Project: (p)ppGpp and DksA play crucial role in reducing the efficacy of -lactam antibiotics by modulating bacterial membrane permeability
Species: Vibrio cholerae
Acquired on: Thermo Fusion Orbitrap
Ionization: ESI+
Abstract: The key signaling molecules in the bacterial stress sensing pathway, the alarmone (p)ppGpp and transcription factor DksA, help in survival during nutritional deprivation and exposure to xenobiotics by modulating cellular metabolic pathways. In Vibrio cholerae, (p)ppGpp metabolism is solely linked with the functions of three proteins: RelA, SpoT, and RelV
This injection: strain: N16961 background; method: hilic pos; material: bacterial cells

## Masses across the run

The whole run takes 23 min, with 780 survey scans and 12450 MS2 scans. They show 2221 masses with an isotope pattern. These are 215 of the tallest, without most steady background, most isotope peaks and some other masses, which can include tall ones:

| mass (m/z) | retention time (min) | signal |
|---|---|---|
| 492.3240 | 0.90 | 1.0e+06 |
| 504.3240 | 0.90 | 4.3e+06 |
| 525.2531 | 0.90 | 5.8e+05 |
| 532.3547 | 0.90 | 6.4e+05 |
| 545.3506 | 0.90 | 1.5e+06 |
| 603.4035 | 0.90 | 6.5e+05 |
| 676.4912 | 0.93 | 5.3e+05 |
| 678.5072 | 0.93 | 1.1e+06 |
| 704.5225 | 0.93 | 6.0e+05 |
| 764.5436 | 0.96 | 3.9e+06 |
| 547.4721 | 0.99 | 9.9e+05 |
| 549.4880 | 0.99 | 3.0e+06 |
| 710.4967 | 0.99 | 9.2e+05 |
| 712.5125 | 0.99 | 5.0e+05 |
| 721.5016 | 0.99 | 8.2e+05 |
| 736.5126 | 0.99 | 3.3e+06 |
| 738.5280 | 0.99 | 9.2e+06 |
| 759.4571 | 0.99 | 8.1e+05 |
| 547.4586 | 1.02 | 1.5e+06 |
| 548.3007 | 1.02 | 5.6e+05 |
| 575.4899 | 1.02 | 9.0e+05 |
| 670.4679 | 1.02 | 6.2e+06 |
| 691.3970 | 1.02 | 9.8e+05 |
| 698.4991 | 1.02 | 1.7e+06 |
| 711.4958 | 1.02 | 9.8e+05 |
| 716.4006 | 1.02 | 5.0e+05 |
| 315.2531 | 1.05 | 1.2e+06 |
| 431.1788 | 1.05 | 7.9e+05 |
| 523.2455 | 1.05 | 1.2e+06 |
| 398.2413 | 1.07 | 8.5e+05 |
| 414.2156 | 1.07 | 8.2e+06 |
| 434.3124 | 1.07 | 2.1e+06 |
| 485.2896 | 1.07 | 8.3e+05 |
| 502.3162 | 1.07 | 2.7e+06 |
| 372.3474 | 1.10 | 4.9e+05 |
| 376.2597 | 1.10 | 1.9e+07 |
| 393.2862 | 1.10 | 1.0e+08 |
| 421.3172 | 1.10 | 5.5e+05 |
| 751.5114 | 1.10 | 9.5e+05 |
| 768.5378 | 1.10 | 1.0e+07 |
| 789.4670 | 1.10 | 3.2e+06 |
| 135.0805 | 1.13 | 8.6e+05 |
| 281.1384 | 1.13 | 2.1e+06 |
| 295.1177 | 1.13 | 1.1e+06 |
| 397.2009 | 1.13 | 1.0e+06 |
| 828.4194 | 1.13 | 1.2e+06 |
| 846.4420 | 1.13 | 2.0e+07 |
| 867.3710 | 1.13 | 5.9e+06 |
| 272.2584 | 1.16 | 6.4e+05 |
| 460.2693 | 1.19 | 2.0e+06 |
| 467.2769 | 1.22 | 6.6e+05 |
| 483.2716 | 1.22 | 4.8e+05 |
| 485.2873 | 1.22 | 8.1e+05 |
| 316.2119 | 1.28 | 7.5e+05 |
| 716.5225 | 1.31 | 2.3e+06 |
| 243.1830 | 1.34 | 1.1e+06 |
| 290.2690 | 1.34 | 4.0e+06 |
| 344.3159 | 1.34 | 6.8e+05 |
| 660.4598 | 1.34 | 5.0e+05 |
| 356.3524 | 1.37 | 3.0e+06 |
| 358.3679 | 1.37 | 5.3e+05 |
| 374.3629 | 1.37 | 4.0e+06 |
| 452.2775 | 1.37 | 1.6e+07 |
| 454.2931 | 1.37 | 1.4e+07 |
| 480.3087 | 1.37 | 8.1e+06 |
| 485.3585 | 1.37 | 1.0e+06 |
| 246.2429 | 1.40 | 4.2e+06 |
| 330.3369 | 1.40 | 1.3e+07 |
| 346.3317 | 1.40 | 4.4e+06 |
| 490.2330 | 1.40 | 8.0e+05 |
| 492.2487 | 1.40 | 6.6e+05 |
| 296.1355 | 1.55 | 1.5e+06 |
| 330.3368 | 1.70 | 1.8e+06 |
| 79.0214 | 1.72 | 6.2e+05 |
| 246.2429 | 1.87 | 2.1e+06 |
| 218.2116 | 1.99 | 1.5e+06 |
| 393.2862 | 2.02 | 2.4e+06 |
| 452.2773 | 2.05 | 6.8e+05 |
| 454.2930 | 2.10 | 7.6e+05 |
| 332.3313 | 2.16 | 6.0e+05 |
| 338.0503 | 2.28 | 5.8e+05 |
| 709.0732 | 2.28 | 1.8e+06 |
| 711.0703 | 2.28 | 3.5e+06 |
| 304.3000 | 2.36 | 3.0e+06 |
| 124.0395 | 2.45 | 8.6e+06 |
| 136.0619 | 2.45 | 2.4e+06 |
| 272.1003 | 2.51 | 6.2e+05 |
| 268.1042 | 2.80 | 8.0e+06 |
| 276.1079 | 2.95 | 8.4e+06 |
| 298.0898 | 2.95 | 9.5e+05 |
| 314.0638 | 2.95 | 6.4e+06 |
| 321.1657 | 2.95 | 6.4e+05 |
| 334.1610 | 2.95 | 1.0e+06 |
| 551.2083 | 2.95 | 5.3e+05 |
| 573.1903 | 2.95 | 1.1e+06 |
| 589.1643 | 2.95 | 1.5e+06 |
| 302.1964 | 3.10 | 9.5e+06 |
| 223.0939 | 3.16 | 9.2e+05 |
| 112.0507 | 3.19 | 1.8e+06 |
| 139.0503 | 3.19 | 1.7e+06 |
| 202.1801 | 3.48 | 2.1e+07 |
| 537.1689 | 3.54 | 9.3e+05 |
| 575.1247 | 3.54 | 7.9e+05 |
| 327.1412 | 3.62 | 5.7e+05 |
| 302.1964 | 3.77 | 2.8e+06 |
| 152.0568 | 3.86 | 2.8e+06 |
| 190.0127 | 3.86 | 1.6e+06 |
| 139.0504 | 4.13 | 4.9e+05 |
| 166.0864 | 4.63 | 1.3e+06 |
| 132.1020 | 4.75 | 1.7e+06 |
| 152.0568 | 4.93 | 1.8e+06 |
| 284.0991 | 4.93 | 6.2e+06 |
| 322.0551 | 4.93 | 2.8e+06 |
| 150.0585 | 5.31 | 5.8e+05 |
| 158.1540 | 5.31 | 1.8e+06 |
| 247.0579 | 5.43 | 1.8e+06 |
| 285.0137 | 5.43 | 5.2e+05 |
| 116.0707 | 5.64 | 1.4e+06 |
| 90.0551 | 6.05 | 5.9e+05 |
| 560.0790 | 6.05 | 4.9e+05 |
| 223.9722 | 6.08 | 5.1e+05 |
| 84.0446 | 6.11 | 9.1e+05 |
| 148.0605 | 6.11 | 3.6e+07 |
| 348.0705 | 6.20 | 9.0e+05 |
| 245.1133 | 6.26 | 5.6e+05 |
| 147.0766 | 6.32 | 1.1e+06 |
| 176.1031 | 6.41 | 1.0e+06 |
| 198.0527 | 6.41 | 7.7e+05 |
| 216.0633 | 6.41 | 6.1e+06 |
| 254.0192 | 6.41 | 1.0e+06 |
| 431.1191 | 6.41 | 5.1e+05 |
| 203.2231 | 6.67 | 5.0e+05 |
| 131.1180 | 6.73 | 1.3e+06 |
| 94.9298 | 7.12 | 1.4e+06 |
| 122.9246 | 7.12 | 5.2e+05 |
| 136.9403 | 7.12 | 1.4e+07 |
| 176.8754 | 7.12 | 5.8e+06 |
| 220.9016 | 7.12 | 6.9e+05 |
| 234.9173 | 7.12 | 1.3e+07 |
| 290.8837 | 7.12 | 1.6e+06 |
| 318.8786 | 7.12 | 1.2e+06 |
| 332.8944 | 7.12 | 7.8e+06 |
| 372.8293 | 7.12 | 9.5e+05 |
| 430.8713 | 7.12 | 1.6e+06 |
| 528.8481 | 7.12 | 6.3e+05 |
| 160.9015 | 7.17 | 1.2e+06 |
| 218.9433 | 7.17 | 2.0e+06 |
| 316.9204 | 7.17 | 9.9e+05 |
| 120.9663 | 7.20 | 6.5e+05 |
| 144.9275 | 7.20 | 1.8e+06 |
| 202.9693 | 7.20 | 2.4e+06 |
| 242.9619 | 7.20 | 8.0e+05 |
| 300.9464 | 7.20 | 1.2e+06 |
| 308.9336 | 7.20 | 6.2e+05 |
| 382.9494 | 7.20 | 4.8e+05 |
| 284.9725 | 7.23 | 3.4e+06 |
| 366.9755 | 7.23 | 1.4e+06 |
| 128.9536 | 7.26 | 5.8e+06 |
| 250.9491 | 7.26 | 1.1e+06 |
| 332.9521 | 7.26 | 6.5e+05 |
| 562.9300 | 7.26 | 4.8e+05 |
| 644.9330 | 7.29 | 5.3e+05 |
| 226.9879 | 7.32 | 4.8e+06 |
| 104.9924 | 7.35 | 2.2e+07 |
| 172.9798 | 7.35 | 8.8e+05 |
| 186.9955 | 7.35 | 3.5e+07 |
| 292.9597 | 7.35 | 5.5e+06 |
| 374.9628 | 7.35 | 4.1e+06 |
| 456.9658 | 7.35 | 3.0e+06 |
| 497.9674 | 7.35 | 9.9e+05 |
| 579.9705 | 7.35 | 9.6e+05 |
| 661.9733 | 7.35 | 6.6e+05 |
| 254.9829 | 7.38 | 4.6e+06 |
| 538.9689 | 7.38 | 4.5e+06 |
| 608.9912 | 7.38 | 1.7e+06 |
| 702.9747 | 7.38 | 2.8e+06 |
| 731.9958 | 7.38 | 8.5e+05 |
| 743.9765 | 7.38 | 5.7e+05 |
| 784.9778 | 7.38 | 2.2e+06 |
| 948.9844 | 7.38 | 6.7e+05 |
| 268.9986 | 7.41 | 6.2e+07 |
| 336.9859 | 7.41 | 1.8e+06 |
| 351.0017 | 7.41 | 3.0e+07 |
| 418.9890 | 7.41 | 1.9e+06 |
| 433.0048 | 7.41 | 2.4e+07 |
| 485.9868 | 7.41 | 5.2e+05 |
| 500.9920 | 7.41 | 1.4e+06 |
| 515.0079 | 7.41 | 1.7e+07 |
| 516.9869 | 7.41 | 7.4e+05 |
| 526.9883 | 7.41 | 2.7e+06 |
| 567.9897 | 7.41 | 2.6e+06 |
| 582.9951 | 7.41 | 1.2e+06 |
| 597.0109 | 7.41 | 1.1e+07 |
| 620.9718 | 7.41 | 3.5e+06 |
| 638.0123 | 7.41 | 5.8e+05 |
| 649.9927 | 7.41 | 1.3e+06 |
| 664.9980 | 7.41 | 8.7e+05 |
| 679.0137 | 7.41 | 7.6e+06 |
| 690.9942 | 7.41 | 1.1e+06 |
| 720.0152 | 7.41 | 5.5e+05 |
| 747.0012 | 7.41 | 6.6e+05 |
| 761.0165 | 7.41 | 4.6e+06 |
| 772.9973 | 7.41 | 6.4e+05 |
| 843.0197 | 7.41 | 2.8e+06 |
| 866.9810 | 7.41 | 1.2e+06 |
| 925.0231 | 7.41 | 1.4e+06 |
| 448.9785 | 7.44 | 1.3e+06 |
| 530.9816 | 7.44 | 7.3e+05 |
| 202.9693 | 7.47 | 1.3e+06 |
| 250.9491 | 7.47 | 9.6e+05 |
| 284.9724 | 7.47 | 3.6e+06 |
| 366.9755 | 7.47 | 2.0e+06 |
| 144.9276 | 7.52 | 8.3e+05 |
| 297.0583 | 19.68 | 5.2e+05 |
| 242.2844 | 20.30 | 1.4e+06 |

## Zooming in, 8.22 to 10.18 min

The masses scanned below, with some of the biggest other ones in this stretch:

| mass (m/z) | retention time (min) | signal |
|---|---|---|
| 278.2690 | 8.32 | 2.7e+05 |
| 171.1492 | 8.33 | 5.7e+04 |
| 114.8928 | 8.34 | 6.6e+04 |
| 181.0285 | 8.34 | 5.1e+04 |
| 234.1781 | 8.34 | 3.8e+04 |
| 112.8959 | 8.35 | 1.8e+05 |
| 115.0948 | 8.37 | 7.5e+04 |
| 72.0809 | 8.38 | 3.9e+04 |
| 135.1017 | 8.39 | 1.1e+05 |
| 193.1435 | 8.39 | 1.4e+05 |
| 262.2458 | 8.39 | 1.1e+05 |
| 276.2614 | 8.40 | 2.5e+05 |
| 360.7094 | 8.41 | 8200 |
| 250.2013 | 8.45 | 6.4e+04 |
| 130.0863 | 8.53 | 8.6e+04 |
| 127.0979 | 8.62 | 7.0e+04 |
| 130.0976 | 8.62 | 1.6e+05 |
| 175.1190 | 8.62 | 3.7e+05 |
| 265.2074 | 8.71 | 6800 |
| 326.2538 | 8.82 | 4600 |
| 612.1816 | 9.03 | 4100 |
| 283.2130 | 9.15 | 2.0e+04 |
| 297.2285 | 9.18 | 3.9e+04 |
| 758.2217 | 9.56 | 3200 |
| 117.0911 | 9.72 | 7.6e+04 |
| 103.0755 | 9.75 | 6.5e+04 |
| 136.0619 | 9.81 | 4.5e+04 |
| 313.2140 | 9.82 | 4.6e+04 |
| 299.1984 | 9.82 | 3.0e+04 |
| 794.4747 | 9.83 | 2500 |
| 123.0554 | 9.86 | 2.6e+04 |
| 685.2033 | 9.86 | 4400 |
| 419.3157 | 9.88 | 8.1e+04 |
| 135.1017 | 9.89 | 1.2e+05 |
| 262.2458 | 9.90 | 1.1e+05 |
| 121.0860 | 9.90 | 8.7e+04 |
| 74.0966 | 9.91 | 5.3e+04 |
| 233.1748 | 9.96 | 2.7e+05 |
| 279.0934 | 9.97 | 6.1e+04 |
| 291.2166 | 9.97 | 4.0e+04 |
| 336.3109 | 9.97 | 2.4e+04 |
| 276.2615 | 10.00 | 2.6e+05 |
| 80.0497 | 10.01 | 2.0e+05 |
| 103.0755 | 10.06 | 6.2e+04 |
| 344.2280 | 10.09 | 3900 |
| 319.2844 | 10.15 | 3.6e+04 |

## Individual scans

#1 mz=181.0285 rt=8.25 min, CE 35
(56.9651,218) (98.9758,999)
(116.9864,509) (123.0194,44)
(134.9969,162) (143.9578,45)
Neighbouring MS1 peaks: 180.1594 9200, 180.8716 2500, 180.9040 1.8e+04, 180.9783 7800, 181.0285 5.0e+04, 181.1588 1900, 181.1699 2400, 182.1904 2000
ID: Likely inorganic or metal-containing ion.

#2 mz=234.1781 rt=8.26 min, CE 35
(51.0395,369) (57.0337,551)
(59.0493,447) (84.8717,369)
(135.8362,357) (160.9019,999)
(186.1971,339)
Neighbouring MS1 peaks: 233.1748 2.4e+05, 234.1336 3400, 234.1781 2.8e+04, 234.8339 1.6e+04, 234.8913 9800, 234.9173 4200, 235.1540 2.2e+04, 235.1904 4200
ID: The ion is C12H25O4+. What was isolated is the M+1 isotope of that ion. The spectrum may be mixed.

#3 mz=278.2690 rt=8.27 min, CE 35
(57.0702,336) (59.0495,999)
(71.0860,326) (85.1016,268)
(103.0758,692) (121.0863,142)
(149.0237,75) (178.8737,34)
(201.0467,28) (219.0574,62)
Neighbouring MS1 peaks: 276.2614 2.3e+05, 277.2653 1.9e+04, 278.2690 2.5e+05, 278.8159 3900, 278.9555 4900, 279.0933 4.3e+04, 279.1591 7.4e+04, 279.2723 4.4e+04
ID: [M+NH4]+ of C15H32O3; a weak lead is 1-[2-(2-methoxyethoxy)ethoxy]decane, CCCCCCCCCCOCCOCCOC or something close to it. Likely class: Organooxygen compounds.
Annotated peaks: 121.0863 C5H13O3+ (loss of C10H23N); 103.0758 C5H11O2+; 85.1016 C6H13+; 71.0860 C5H11+; 59.0495 C3H7O+; 57.0702 C4H9+

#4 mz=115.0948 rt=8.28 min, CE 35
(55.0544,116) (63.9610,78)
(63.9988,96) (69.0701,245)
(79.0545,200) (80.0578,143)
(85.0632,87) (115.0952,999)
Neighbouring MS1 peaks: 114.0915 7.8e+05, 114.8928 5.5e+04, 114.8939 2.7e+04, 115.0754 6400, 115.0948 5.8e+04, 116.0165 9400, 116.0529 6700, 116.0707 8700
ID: The ion is C6H12NO+. What was isolated is the M+1 isotope of that ion. The spectrum may be mixed.

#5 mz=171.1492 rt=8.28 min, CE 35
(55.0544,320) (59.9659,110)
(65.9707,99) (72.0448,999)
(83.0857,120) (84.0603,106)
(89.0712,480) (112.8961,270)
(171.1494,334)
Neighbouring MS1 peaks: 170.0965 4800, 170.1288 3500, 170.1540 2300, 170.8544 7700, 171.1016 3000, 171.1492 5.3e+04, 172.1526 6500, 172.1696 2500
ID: [M+H]+ of C9H18N2O; best candidate, uncertain: 3-Cyclohexyl-1,1-dimethylurea, CN(C)C(=O)NC1CCCCC1.
Annotated peaks: 171.1494 C9H19N2O+ precursor; 89.0712 C3H9N2O+ (loss of C6H10); 83.0857 C6H11+ (loss of C3H8N2O); 72.0448 C3H6NO+ (loss of C6H13N); 55.0544 C4H7+ (loss of C5H12N2O)
Structure candidates for C9H18N2O [M+H]+, most likely first: 3-Cyclohexyl-1,1-dimethylurea, CN(C)C(=O)NC1CCCCC1: 59%; N,N,4,4,6-pentamethyl-5,6-dihydro-1,3-oxazin-2-amine, CC1CC(C)(C)N=C(N(C)C)O1: 5%; other: 36%

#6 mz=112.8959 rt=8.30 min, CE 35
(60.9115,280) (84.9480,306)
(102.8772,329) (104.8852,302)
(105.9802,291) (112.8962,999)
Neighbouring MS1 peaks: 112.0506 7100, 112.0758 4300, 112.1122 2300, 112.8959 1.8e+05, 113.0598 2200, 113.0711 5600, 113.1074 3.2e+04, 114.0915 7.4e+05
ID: Likely inorganic or metal-containing ion.

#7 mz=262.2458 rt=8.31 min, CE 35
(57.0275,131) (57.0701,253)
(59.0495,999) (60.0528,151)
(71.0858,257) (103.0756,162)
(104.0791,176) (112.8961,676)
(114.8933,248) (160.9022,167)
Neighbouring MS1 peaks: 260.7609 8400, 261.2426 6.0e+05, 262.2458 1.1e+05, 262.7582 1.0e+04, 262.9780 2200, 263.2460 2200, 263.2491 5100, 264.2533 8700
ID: Ion C15H33O3+, likely [M+H]+ of C15H32O3; structure open. Likely class: Organooxygen compounds. What was isolated is the M+1 isotope of that ion.

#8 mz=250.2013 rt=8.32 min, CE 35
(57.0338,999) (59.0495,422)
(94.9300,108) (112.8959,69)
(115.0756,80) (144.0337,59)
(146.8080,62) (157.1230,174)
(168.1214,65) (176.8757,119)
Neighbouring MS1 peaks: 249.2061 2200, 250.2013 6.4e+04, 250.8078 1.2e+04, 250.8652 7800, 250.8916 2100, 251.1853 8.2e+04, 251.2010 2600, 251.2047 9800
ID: Tentative composition C12H28NO4+.
Annotated peaks: 157.1230 C9H17O2+; 115.0756 C6H11O2+; 59.0495 C3H7O+ (loss of C9H21NO3); 57.0338 C3H5O+
Structure candidates for C12H24O4 [M+NH4]+, most likely first: C=CCOCC(C)OCC(C)OCC(C)O: 31%; 2-[2-(2-prop-2-enoxypropoxy)propoxy]propan-1-ol, C=CCOC(C)COC(C)COC(C)CO: 5%; other: 64%

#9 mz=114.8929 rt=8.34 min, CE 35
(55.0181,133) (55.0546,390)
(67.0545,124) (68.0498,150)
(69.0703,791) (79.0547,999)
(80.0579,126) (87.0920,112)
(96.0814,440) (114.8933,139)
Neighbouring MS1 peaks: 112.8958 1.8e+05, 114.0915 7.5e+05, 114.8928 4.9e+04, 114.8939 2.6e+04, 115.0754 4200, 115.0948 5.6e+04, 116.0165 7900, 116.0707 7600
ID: Unknown. The spectrum may be mixed.

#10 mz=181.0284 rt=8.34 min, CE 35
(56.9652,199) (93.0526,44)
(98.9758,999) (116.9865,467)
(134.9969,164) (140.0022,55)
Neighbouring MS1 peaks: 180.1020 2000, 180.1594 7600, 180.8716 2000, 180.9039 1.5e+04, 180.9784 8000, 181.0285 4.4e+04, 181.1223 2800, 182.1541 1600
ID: Likely inorganic or metal-containing ion.

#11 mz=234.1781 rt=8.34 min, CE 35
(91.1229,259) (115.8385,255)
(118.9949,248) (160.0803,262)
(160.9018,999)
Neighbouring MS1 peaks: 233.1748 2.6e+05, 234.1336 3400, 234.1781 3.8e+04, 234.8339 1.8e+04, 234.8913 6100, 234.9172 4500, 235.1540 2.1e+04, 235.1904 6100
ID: The ion is C12H25O4+. What was isolated is the M+1 isotope of that ion.

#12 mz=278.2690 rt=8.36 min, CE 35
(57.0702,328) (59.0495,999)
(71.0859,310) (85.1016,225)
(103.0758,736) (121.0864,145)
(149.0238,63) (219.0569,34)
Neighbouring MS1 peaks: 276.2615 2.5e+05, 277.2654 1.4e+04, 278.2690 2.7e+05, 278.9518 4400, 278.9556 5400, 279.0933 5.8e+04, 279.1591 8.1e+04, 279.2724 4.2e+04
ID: [M+NH4]+ of C15H32O3; a weak lead is 1-[2-(2-methoxyethoxy)ethoxy]decane, CCCCCCCCCCOCCOCCOC or something close to it. Likely class: Organooxygen compounds.
Annotated peaks: 121.0864 C5H13O3+ (loss of C10H23N); 103.0758 C5H11O2+; 85.1016 C6H13+; 71.0859 C5H11+; 59.0495 C3H7O+; 57.0702 C4H9+

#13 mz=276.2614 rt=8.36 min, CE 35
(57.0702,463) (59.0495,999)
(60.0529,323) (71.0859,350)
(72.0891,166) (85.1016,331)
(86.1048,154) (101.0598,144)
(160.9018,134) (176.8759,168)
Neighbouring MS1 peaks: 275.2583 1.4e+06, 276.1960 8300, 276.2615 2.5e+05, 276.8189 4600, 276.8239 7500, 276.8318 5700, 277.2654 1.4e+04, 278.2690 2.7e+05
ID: Ion C16H35O3+, likely [M+H]+ of C16H34O3; structure open. What was isolated is the M+1 isotope of that ion.

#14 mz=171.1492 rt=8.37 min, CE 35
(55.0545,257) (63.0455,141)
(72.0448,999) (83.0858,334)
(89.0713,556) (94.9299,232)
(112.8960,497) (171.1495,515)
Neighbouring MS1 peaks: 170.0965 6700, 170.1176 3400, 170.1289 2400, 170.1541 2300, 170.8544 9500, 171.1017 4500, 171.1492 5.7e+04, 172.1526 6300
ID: [M+H]+ of C9H18N2O; best candidate, uncertain: 3-Cyclohexyl-1,1-dimethylurea, CN(C)C(=O)NC1CCCCC1.
Annotated peaks: 171.1495 C9H19N2O+ precursor; 89.0713 C3H9N2O+ (loss of C6H10); 83.0858 C6H11+ (loss of C3H8N2O); 72.0448 C3H6NO+ (loss of C6H13N); 55.0545 C4H7+ (loss of C5H12N2O)
Structure candidates for C9H18N2O [M+H]+, most likely first: 3-Cyclohexyl-1,1-dimethylurea, CN(C)C(=O)NC1CCCCC1: 60%; N,N,4,4,6-pentamethyl-5,6-dihydro-1,3-oxazin-2-amine, CC1CC(C)(C)N=C(N(C)C)O1: 5%; other: 35%

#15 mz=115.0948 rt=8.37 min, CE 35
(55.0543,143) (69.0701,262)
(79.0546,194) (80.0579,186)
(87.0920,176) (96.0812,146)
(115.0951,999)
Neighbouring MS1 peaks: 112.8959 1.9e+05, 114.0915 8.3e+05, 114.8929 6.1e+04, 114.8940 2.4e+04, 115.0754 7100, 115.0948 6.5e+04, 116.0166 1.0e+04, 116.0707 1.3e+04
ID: [M+H]+ of C6H11NO; best candidate, uncertain: Caprolactam, OC1=NCCCCC1. What was isolated is the M+1 isotope of that ion. The spectrum may be mixed.

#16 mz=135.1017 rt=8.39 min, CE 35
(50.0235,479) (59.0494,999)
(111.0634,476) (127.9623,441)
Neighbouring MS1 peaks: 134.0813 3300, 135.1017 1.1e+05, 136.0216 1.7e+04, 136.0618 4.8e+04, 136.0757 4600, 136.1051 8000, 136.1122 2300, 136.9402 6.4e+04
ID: Ion C6H15O3+, likely [M+H]+ of C6H14O3; structure open. Much of the strong signal is not assigned to this ion.

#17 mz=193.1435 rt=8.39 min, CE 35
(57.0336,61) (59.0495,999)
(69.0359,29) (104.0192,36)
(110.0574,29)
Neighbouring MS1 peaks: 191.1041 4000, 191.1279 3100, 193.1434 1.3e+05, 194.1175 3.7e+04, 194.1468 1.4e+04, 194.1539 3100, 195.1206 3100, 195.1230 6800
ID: Ion C9H21O4+, likely [M+H]+ of C9H20O4; structure open.
Annotated peaks: 59.0495 C3H7O+ (loss of C6H14O3); 57.0336 C3H5O+

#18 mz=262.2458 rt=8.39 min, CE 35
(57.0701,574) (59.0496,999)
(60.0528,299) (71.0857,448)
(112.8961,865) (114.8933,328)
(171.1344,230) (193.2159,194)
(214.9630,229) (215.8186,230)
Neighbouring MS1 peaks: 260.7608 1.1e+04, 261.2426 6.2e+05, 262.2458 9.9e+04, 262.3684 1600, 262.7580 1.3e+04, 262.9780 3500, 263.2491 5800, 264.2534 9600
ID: The ion is C15H33O3+. What was isolated is the M+1 isotope of that ion.

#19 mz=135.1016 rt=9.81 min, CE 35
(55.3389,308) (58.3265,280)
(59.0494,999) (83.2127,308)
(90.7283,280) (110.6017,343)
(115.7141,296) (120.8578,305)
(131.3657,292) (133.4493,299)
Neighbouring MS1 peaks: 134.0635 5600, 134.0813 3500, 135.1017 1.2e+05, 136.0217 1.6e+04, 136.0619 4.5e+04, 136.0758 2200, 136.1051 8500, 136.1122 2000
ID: The ion is C6H15O3+. A better scan would help confirm this. Much of the strong signal is not assigned to this ion.

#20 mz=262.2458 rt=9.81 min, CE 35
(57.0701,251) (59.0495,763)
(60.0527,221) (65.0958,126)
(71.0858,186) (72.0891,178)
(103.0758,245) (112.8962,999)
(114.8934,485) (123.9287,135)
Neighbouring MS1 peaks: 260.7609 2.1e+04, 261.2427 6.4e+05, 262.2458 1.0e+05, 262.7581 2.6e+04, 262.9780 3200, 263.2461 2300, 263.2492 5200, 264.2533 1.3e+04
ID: The ion is C15H33O3+. What was isolated is the M+1 isotope of that ion.

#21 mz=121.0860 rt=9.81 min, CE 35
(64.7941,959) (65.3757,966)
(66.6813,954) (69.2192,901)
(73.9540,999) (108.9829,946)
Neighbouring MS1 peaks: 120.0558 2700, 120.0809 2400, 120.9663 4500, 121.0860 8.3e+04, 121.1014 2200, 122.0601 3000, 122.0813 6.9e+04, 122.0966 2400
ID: Tentative composition C5H13O3+. A better scan would help confirm this. Much of the strong signal is not assigned to this ion.

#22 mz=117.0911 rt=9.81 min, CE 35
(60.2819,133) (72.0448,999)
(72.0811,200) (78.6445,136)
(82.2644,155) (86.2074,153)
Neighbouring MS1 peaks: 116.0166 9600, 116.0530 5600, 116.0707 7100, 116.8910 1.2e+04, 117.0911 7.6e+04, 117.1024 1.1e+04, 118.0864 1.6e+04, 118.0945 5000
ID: Ion C6H13O2+, likely [M+H]+ of C6H12O2; structure open. Much of the strong signal is not assigned to this ion.

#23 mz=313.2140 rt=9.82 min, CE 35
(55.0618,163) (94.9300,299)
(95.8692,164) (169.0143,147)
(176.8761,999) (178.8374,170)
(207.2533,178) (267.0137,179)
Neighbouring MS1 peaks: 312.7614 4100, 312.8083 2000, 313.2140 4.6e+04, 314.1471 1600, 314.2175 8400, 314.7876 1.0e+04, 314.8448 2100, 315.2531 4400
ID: The ion is C16H34KO3+. This ion alone may not settle the call. Much of the strong signal is not assigned to this ion.

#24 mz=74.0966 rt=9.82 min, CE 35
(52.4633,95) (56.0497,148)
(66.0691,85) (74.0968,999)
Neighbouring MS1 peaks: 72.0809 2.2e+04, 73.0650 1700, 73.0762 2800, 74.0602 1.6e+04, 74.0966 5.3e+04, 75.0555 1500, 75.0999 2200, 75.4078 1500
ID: The ion is C4H12N+. A better scan would help confirm this.

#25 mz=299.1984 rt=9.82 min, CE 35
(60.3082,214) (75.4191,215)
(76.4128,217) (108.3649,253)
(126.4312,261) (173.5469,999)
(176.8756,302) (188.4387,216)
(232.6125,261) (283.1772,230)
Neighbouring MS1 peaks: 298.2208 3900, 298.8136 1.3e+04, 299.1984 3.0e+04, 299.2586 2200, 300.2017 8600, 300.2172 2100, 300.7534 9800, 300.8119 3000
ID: The ion is C15H32KO3+. This ion alone may not settle the call. Much of the strong signal is not assigned to this ion.

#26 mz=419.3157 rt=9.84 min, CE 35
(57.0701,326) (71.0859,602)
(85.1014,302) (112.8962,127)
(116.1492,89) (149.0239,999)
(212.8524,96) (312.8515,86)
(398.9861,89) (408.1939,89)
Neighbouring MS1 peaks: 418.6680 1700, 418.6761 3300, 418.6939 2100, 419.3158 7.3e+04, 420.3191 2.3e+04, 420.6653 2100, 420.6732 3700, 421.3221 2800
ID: Ion C26H43O4+, likely [M+H]+ of C26H42O4; structure open. Likely class: Benzene and substituted derivatives. A better scan would help confirm this.
Annotated peaks: 149.0239 C8H5O3+; 85.1014 C6H13+; 71.0859 C5H11+; 57.0701 C4H9+

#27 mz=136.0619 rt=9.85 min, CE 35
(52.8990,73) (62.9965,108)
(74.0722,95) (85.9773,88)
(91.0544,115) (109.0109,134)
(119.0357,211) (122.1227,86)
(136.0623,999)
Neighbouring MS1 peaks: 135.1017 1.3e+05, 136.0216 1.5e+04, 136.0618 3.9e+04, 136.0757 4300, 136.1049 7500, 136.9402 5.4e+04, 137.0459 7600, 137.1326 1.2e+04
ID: The ion is C5H6N5+.

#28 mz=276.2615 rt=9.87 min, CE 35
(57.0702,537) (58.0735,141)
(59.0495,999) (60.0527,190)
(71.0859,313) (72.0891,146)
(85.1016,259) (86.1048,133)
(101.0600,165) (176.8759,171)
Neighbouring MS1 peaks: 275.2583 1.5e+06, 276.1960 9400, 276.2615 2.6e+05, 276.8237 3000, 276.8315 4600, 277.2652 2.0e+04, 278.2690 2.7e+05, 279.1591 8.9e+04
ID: Ion C16H35O3+, likely [M+H]+ of C16H34O3; structure open. What was isolated is the M+1 isotope of that ion.

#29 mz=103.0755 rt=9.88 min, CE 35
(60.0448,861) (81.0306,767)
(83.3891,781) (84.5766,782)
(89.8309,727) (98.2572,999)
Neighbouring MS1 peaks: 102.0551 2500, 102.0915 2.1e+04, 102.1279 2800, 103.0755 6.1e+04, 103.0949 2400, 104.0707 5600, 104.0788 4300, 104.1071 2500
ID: The ion is C5H11O2+. A better scan would help confirm this. Much of the strong signal is not assigned to this ion.

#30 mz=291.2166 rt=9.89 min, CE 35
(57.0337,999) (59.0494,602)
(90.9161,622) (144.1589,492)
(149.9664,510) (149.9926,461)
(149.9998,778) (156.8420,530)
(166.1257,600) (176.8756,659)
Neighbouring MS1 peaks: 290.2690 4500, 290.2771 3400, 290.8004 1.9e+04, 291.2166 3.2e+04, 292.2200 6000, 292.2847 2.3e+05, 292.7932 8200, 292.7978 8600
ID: Tentative composition C15H31O5+. Much of the strong signal is not assigned to this ion.

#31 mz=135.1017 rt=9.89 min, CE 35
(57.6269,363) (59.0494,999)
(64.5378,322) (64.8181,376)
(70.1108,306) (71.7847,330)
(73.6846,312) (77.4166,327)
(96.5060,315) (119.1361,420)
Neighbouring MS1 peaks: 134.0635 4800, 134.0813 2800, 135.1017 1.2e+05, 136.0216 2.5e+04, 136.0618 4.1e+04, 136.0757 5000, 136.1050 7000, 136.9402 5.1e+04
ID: The ion is C6H15O3+. A better scan would help confirm this. Much of the strong signal is not assigned to this ion.

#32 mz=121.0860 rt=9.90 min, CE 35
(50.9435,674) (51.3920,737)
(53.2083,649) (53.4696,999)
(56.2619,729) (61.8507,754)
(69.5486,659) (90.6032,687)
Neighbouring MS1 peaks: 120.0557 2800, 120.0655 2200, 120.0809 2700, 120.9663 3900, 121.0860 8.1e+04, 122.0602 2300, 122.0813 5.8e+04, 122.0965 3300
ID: Tentative composition C5H13O3+. A better scan would help confirm this. Much of the strong signal is not assigned to this ion.

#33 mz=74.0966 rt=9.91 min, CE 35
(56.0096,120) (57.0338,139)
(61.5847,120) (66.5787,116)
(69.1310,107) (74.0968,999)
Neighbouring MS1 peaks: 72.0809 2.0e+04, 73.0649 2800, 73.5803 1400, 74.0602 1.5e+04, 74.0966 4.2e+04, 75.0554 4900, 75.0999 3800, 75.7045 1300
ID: The ion is C4H12N+. A better scan would help confirm this.

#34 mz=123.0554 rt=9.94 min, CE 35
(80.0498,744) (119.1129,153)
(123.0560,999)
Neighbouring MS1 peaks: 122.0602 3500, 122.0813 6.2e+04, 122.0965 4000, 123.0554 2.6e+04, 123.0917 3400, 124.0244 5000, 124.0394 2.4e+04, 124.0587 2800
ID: [M+H]+ of C6H6N2O, probably Nicotinamide, NC(=O)c1cccnc1. Likely class: Pyridines and derivatives. A better scan would help confirm this.
Annotated peaks: 123.0560 C6H7N2O+ precursor; 80.0498 C5H6N+ (loss of HNCO)
Structure candidates for C6H6N2O [M+H]+, most likely first: Nicotinamide, NC(=O)c1cccnc1: 83%; Isonicotinamide, NC(=O)c1ccncc1: 7%; other: 10%

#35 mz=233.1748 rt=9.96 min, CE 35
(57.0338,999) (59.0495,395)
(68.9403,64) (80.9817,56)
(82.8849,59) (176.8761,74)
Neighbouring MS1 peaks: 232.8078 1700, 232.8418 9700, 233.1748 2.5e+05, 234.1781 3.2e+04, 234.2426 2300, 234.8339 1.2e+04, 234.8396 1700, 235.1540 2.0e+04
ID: Tentative composition C12H25O4+.
Annotated peaks: 59.0495 C3H7O+ (loss of C9H18O3); 57.0338 C3H5O+ (loss of C9H20O3)
Structure candidates, most likely first: CC(O)COC(C)COCC(C)OCC(C)O as [M+H-H2O]+: 4%; Tetrapropylene glycol, CC(O)COC(C)COC(C)COC(C)CO as [M+H-H2O]+: 4%; CC=COCC(C)OCC(C)OCC(C)O as [M+H]+: 3%; other: 89%

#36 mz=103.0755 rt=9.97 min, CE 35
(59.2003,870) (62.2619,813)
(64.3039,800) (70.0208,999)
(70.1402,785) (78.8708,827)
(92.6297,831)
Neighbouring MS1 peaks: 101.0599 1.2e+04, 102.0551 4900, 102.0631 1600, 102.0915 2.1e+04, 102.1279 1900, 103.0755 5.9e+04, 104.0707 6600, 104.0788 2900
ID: Tentative composition C5H11O2+. Much of the strong signal is not assigned to this ion.

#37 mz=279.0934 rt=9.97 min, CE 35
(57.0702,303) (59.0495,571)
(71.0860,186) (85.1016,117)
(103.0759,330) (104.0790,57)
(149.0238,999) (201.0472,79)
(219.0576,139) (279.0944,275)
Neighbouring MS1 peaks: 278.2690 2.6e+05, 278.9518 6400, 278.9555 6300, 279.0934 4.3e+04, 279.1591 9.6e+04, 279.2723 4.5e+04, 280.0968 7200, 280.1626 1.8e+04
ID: Tentative composition C18H16OP+. Much of the strong signal is not assigned to this ion. The spectrum may be mixed.

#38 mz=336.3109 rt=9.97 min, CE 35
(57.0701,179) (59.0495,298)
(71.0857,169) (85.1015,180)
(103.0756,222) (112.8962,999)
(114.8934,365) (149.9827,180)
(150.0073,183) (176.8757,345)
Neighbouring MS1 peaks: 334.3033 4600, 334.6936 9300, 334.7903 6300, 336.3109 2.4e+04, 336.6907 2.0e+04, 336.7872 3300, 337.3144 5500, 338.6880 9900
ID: Tentative composition C18H42NO4+. Much of the strong signal is not assigned to this ion.

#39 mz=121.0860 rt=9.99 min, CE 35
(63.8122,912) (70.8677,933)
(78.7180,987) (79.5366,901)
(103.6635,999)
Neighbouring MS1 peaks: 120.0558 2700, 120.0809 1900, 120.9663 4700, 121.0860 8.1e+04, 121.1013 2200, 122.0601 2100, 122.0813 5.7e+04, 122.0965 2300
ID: Tentative composition C5H13O3+. A better scan would help confirm this. Much of the strong signal is not assigned to this ion.

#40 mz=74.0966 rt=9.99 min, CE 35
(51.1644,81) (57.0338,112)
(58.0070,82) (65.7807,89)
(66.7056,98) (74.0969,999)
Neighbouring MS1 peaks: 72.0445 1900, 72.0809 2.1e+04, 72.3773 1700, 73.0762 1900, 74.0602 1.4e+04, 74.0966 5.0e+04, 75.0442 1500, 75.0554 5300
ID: The ion is C4H12N+. A better scan would help confirm this.

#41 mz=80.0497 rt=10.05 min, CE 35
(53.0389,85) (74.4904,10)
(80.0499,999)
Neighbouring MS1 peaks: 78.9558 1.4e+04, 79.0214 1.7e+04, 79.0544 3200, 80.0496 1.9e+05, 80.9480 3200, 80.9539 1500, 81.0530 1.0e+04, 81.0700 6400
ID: The ion is C5H6N+. A better scan would help confirm this.
Annotated peaks: 80.0499 C5H6N+ precursor; 53.0389 C4H5+ (loss of HCN)

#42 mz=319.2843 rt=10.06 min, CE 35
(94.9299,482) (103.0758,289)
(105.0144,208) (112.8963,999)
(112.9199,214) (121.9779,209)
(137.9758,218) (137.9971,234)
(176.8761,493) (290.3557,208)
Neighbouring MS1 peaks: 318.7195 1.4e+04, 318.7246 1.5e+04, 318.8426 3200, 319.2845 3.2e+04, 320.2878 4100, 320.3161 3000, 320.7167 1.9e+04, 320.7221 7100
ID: Tentative composition C18H39O4+. This ion alone may not settle the call. Much of the strong signal is not assigned to this ion. The spectrum may be mixed.

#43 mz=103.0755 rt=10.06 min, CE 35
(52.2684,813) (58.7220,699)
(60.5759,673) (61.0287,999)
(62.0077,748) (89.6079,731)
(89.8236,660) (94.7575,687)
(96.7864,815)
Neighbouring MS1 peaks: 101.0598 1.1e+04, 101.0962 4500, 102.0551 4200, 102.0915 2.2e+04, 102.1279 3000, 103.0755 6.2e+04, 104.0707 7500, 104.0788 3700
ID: The ion is C5H11O2+. A better scan would help confirm this. Much of the strong signal is not assigned to this ion.

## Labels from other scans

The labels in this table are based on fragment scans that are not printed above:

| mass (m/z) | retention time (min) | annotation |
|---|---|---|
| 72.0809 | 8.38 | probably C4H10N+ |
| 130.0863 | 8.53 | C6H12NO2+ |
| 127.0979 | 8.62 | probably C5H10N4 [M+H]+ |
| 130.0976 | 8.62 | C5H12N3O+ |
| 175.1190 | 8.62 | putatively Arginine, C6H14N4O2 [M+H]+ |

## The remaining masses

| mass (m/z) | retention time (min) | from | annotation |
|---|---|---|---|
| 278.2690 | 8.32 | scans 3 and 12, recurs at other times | tentatively 1-[2-(2-methoxyethoxy)ethoxy]decane or an isomer, C15H32O3 [M+NH4]+, usually a lab contaminant (perhaps background, or a peak's tail) |
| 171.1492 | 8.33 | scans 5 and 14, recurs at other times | tentatively 3-Cyclohexyl-1,1-dimethylurea, C9H18N2O [M+H]+ (perhaps background, or a peak's tail) |
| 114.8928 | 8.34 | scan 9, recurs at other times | no label (perhaps background, or a peak's tail) |
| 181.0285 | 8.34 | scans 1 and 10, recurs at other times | probably an inorganic or metal-containing ion (perhaps background, or a peak's tail) |
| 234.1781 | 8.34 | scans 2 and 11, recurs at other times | perhaps an isotope peak of C12H25O4+ (perhaps background, or a peak's tail) |
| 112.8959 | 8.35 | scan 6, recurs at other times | probably an inorganic or metal-containing ion (perhaps background, or a peak's tail) |
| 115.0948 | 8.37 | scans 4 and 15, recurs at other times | perhaps an isotope peak of C6H12NO+ (perhaps background, or a peak's tail) |
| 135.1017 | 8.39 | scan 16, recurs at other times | probably C6H14O3 [M+H]+ (the spectrum may be mixed) (perhaps background, or a peak's tail) |
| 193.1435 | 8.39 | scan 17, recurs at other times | probably C9H20O4 [M+H]+ (perhaps background, or a peak's tail) |
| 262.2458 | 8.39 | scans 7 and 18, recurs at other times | perhaps an isotope peak of C15H33O3+ (perhaps background, or a peak's tail) |
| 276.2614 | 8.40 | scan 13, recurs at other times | perhaps an isotope peak of C16H35O3+ (perhaps background, or a peak's tail) |
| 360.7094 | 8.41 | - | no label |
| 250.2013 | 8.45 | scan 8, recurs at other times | tentatively C12H28NO4+ (perhaps background, or a peak's tail) |
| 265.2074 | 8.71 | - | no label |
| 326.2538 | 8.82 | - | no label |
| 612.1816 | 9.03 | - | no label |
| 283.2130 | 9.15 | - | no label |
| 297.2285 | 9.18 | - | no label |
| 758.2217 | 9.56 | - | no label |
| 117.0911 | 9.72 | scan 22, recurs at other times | probably C6H12O2 [M+H]+ (the spectrum may be mixed) (perhaps background, or a peak's tail) |
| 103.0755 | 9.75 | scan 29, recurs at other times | probably C5H11O2+ (the spectrum may be mixed) (perhaps background, or a peak's tail) |
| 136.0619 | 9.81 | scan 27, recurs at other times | probably C5H6N5+ (perhaps background, or a peak's tail) |
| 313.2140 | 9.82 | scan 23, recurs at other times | probably C16H34KO3+ (the spectrum may be mixed) (perhaps background, or a peak's tail) |
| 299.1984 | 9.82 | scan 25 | probably C15H32KO3+ (the spectrum may be mixed) |
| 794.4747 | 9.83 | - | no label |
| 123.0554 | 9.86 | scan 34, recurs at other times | likely Nicotinamide, C6H6N2O [M+H]+ (perhaps background, or a peak's tail) |
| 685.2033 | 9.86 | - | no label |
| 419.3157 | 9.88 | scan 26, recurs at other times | probably C26H42O4 [M+H]+ (perhaps background, or a peak's tail) |
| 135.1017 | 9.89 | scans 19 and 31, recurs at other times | probably C6H15O3+ (the spectrum may be mixed) (perhaps background, or a peak's tail) |
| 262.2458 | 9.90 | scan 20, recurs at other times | perhaps an isotope peak of C15H33O3+ (perhaps background, or a peak's tail) |
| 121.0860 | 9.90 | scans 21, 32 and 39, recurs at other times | tentatively C5H13O3+ (the spectrum may be mixed) (perhaps background, or a peak's tail) |
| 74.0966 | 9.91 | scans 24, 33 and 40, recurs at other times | probably C4H12N+ (perhaps background, or a peak's tail) |
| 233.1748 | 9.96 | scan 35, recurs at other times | tentatively C12H25O4+ (perhaps background, or a peak's tail) |
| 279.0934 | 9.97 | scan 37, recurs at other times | tentatively C18H16OP+ (the spectrum may be mixed) (perhaps background, or a peak's tail) |
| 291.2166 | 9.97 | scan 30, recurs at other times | tentatively C15H31O5+ (the spectrum may be mixed) (perhaps background, or a peak's tail) |
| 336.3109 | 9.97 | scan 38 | tentatively C18H42NO4+ (the spectrum may be mixed) |
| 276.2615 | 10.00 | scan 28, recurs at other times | perhaps an isotope peak of C16H35O3+ (perhaps background, or a peak's tail) |
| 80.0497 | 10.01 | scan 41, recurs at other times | probably C5H6N+ (perhaps background, or a peak's tail) |
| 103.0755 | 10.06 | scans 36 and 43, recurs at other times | tentatively C5H11O2+ (the spectrum may be mixed) (perhaps background, or a peak's tail) |
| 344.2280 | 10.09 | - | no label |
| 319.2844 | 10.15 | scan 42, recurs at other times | tentatively C18H39O4+ (the spectrum may be mixed) (perhaps background, or a peak's tail) |